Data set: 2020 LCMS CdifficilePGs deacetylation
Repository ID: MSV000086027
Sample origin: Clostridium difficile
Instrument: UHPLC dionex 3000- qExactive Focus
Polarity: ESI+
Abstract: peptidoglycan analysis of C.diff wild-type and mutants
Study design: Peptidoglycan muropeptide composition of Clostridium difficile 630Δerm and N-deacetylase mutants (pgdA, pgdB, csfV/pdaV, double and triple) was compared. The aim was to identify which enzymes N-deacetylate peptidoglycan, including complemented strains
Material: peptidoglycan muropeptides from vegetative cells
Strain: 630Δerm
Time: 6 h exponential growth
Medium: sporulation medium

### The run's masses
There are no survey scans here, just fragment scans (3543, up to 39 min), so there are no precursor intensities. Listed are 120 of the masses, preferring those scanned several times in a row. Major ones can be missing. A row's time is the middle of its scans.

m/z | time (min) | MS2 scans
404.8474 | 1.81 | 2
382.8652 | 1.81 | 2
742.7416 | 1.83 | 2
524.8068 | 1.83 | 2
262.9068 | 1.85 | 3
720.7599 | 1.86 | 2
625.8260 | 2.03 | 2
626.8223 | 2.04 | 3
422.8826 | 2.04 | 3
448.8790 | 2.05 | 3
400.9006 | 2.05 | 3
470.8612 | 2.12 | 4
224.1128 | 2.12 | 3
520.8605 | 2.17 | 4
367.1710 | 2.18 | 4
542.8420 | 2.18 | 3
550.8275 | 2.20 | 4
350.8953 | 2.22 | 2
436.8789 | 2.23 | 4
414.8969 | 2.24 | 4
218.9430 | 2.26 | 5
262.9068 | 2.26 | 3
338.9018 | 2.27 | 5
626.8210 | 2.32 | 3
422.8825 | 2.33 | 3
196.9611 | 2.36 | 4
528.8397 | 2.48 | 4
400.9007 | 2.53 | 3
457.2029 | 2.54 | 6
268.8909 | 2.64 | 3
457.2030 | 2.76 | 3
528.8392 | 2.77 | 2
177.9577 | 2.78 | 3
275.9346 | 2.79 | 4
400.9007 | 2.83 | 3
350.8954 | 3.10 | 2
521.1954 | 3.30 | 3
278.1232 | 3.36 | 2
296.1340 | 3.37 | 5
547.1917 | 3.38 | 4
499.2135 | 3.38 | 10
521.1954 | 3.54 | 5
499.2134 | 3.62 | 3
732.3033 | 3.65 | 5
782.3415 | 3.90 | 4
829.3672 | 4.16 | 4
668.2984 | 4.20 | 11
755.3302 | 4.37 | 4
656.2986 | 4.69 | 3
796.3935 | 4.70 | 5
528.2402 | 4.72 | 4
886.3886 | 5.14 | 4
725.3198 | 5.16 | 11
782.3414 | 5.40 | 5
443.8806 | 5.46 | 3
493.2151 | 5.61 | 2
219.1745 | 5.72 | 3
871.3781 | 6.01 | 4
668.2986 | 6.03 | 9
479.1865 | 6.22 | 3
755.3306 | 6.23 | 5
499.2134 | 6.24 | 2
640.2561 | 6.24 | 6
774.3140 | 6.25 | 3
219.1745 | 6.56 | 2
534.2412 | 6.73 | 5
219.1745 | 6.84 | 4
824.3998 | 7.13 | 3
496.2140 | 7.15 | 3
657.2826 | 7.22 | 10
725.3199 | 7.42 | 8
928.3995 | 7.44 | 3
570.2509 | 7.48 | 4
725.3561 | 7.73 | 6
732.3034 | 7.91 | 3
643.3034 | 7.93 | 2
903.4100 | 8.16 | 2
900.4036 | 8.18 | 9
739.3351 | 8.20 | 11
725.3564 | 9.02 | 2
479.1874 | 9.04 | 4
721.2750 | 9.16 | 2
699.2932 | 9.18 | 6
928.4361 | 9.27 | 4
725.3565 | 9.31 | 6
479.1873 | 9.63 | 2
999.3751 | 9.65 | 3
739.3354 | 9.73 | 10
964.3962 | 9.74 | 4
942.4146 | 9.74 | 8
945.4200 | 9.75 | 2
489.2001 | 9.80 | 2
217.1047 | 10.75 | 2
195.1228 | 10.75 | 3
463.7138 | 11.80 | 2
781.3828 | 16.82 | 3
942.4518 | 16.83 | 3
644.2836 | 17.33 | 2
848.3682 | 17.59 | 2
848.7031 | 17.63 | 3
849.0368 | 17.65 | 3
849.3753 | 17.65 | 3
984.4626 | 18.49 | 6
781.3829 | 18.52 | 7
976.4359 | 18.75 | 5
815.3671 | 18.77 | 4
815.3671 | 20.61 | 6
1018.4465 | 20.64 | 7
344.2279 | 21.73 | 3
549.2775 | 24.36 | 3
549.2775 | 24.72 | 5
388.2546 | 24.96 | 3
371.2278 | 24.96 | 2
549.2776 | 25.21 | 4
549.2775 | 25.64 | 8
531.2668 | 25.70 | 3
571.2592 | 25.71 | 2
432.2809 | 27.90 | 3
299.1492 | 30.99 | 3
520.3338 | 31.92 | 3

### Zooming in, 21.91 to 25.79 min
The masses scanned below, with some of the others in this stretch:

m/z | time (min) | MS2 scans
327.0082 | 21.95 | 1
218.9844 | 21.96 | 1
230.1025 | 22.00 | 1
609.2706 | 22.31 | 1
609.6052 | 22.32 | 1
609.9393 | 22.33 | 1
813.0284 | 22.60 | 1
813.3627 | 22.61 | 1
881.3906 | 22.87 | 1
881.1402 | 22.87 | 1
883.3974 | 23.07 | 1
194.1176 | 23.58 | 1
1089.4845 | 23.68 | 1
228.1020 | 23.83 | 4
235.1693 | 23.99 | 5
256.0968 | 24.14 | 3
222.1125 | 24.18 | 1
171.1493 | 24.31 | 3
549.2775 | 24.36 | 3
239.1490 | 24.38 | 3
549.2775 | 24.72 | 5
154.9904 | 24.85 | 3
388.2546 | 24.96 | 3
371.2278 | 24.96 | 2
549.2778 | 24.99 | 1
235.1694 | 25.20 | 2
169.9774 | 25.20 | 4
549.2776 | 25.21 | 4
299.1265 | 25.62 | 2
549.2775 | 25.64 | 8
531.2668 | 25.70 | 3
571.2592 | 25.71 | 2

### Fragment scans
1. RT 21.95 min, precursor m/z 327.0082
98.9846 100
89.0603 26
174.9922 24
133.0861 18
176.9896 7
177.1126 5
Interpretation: Low-mass fragments fit 89.0603 C4H9O2+. Often a marker: 89.0603 (polyethylene glycol unit); isomers are possible. No confident formula. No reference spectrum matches.

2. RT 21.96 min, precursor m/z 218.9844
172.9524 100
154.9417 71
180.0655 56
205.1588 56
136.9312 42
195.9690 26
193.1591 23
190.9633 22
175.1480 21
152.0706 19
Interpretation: No confident formula. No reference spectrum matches.

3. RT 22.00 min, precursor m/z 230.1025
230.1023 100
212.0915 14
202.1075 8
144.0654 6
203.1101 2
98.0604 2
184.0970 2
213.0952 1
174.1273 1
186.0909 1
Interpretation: Tentative composition C10H16NO5+. Confidence 0.89.
Assigned peaks:
  98.0604 C5H8NO+
  144.0654 C6H10NO3+
  184.0970 C9H14NO3+
  202.1075 C9H16NO4+
  212.0915 C10H14NO4+
  230.1023 C10H16NO5+ precursor

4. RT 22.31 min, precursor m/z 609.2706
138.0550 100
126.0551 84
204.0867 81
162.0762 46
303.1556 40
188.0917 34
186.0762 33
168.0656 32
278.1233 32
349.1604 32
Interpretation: Low-mass fragments fit 138.0550 C7H8NO2+, 126.0551 C6H8NO2+. Candidate ion formulas, none certain: C29H41N2O12+, score 0.17. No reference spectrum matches.

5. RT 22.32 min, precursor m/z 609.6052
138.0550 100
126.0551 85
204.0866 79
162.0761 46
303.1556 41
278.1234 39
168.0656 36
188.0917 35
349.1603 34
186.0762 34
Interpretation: Low-mass fragments fit 138.0550 C7H8NO2+, 126.0551 C6H8NO2+. No confident formula. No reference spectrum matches.

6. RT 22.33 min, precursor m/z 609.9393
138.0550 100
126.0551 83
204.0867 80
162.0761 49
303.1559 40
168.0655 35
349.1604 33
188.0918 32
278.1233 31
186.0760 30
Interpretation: Low-mass fragments fit 138.0550 C7H8NO2+, 126.0551 C6H8NO2+. No confident formula. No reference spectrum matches.

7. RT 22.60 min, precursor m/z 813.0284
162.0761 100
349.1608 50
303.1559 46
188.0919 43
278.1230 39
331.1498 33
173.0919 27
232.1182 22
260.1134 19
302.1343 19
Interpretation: Low-mass fragments fit 173.0919 C7H13N2O3+. No confident formula. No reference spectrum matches.

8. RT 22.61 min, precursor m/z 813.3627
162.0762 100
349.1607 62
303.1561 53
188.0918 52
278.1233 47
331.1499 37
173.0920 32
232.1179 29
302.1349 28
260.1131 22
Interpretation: Low-mass fragments fit 173.0920 C7H13N2O3+. No confident formula. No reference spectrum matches.

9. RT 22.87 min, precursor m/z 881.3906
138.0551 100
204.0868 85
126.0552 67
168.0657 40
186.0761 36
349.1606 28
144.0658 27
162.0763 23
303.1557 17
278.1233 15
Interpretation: Low-mass fragments fit 168.0657 C8H10NO3+, 144.0658 C6H10NO3+, 138.0551 C7H8NO2+, 126.0552 C6H8NO2+. No confident formula. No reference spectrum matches.

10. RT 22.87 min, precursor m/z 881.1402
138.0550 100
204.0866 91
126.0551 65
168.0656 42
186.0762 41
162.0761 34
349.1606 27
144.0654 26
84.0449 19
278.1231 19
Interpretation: Low-mass fragments fit 144.0654 C6H10NO3+, 138.0550 C7H8NO2+, 126.0551 C6H8NO2+, 84.0449 C4H6NO+. Often a marker: 84.0449 (glutamate or glutamine fragment); isomers are possible. No confident formula. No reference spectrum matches.

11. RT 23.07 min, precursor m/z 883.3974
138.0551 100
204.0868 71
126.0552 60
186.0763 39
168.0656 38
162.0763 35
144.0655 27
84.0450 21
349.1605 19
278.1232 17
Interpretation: Low-mass fragments fit 168.0656 C8H10NO3+, 144.0655 C6H10NO3+, 138.0551 C7H8NO2+, 126.0552 C6H8NO2+, 84.0450 C4H6NO+. Often a marker: 84.0450 (glutamate or glutamine fragment); isomers are possible. No confident formula. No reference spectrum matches.

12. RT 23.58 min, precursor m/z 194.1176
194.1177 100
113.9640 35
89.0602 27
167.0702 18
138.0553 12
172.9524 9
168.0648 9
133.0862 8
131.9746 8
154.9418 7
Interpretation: Tentative composition C11H16NO2+.

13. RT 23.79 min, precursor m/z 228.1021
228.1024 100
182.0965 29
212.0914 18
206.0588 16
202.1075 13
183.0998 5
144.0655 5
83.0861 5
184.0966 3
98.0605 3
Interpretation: Likely formula C14H13NO2 ([M+H]+, ion C14H14NO2+).

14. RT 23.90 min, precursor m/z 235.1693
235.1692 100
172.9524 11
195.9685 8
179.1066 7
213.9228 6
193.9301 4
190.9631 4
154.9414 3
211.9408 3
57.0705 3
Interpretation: Low-mass fragments fit 57.0705 C4H9+. No confident formula. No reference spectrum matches.

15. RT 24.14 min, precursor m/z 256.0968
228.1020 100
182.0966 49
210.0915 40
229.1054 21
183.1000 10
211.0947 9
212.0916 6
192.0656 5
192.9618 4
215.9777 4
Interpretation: Tentative composition C15H14NO3+. Confidence 0.77.
Assigned peaks:
  182.0966 C13H12N+
  192.0656 C10H10NO3+
  210.0915 C14H12NO+
  228.1020 C14H14NO2+

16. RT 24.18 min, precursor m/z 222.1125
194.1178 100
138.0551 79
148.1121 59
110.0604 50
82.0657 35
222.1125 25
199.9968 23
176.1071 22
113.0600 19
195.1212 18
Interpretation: Likely formula C12H15NO3 ([M+H]+, ion C12H16NO3+). Confidence 0.82.
Assigned peaks:
  82.0657 C5H8N+
  110.0604 C6H8NO+
  113.0600 C6H9O2+
  138.0551 C7H8NO2+
  148.1121 C10H14N+
  176.1071 C11H14NO+
  194.1178 C11H16NO2+
  222.1125 C12H16NO3+ precursor

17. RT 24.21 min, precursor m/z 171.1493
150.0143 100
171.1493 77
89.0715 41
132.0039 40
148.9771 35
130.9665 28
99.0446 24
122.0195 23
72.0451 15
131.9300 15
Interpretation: Low-mass fragments fit 89.0715 C3H9N2O+, 72.0451 C3H6NO+. No confident formula. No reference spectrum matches.

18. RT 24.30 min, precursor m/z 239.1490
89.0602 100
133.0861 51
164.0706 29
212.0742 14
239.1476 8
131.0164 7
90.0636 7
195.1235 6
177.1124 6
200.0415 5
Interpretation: Low-mass fragments fit 133.0861 C6H13O3+, 89.0602 C4H9O2+. Often a marker: 133.0861 (polyethylene glycol unit), 89.0602 (polyethylene glycol unit); isomers are possible. No confident formula. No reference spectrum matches.

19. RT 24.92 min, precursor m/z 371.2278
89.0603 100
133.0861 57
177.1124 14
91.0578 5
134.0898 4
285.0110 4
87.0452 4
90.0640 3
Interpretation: Low-mass fragments fit 133.0861 C6H13O3+, 89.0603 C4H9O2+. Often a marker: 133.0861 (polyethylene glycol unit), 89.0603 (polyethylene glycol unit); isomers are possible. Candidate ion formulas, none certain: C20H35O4S+, score 0.31. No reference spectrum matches.

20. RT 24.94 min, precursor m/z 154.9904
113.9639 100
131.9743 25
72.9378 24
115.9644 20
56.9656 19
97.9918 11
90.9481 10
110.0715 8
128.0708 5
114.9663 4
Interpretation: No confident formula. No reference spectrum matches.

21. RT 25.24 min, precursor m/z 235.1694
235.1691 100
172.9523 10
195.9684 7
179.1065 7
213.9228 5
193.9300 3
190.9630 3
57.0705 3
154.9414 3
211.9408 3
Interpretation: Low-mass fragments fit 57.0705 C4H9+. No confident formula. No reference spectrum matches.

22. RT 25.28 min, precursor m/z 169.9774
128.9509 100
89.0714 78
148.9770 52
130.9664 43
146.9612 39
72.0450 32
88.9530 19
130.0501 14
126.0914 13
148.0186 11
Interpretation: No confident formula. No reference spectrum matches.

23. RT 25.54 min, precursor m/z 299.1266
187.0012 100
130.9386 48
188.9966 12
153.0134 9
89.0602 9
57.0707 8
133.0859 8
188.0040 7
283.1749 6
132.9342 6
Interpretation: Low-mass fragments fit 133.0859 C6H13O3+, 89.0602 C4H9O2+, 57.0707 C4H9+. No confident formula. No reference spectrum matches.

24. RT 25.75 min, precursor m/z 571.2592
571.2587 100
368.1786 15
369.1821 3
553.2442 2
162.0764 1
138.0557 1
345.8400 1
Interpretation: Mass differences fit H2O to 553.2442. Low-mass fragments fit 162.0764 C6H12NO4+. No confident formula. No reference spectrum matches.

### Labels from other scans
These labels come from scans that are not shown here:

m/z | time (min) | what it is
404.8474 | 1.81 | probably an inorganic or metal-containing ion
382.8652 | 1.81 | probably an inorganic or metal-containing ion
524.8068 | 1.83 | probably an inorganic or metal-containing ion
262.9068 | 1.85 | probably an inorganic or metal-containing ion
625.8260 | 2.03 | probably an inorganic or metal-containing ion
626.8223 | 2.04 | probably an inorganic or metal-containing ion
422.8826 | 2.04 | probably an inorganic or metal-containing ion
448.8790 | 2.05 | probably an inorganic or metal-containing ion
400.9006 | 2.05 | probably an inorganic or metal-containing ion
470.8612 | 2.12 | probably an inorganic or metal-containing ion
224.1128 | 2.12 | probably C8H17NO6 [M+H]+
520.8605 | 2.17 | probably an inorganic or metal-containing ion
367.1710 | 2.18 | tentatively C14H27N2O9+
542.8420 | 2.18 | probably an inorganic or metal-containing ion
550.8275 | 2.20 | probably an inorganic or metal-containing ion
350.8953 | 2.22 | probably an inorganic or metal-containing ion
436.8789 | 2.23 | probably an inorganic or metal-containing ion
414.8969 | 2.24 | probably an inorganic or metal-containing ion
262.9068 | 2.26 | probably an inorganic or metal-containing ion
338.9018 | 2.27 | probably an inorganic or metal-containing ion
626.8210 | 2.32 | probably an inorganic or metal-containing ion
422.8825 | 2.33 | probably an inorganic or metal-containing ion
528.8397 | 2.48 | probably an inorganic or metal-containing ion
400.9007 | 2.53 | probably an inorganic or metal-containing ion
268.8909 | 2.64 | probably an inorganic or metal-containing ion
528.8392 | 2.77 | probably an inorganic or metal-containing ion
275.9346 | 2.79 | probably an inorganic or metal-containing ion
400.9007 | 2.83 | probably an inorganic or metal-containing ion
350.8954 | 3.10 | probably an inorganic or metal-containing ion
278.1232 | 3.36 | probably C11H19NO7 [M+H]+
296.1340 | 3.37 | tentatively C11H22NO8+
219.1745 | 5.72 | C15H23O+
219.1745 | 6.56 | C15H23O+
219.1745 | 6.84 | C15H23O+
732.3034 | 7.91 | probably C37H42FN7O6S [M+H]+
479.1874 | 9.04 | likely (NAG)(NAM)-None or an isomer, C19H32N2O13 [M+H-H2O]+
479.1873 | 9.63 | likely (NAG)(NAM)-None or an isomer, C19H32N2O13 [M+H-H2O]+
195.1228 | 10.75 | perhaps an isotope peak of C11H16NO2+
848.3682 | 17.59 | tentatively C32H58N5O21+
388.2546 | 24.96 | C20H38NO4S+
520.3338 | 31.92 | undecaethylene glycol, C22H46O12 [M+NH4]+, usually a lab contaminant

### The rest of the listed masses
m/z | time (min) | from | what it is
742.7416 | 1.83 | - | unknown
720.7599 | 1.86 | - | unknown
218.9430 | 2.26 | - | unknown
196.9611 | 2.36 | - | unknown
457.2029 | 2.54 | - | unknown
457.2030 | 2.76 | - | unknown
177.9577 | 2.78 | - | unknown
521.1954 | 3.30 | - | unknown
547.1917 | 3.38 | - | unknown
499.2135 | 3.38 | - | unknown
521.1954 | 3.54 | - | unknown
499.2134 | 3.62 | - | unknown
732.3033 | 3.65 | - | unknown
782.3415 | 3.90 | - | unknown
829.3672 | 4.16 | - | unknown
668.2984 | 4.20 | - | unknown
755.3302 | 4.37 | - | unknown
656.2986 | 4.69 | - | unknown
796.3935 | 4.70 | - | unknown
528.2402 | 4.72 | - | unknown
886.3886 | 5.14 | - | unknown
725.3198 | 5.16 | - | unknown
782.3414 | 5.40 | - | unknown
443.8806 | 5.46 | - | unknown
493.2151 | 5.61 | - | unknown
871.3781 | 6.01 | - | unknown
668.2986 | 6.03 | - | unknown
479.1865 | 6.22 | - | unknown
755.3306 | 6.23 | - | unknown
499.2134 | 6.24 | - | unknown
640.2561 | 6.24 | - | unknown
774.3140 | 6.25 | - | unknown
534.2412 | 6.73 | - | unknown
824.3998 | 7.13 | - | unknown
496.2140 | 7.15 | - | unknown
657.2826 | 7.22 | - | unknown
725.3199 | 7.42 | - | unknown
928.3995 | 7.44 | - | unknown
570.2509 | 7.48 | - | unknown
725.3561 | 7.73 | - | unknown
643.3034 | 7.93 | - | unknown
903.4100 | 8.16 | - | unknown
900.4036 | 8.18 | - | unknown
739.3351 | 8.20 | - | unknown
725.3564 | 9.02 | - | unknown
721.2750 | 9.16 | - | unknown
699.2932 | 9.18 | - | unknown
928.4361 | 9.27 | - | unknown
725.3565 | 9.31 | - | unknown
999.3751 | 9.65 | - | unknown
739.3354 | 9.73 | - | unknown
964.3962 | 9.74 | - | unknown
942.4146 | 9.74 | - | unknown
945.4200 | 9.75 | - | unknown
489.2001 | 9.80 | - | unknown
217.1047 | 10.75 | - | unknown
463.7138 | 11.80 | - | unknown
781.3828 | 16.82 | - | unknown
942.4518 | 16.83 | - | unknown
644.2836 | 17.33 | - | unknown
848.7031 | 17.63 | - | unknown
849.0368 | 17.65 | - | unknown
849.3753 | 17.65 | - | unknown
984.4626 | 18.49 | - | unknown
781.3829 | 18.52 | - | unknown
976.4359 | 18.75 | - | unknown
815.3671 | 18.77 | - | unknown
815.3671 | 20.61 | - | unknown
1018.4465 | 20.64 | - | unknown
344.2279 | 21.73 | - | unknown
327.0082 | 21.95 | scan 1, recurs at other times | unknown (perhaps background, or a peak's tail)
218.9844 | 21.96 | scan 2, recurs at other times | unknown (perhaps background, or a peak's tail)
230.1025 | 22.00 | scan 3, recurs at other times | tentatively C10H16NO5+ (perhaps background, or a peak's tail)
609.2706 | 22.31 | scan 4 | unknown
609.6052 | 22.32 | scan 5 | unknown
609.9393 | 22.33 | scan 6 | unknown
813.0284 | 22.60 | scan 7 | unknown
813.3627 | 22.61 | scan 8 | unknown
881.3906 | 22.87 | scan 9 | unknown
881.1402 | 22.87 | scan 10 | unknown
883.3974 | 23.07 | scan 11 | unknown
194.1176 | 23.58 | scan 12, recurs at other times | tentatively C11H16NO2+ (perhaps background, or a peak's tail)
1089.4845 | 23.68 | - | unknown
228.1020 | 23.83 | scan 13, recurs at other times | probably C14H13NO2 [M+H]+ (perhaps background, or a peak's tail)
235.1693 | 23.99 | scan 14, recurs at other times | unknown (perhaps background, or a peak's tail)
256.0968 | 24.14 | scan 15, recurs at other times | tentatively C15H14NO3+ (perhaps background, or a peak's tail)
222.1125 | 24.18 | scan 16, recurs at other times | probably C12H15NO3 [M+H]+ (perhaps background, or a peak's tail)
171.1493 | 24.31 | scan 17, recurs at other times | unknown (perhaps background, or a peak's tail)
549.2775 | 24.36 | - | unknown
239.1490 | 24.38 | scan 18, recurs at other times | unknown (perhaps background, or a peak's tail)
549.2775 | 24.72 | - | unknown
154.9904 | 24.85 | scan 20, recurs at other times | unknown (perhaps background, or a peak's tail)
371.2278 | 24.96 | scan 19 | unknown
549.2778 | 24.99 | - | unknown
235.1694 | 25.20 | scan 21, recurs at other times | unknown (perhaps background, or a peak's tail)
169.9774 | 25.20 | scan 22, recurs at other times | unknown (perhaps background, or a peak's tail)
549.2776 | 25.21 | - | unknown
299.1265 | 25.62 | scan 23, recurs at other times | unknown (perhaps background, or a peak's tail)
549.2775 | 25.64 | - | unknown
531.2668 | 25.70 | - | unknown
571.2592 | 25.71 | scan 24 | unknown
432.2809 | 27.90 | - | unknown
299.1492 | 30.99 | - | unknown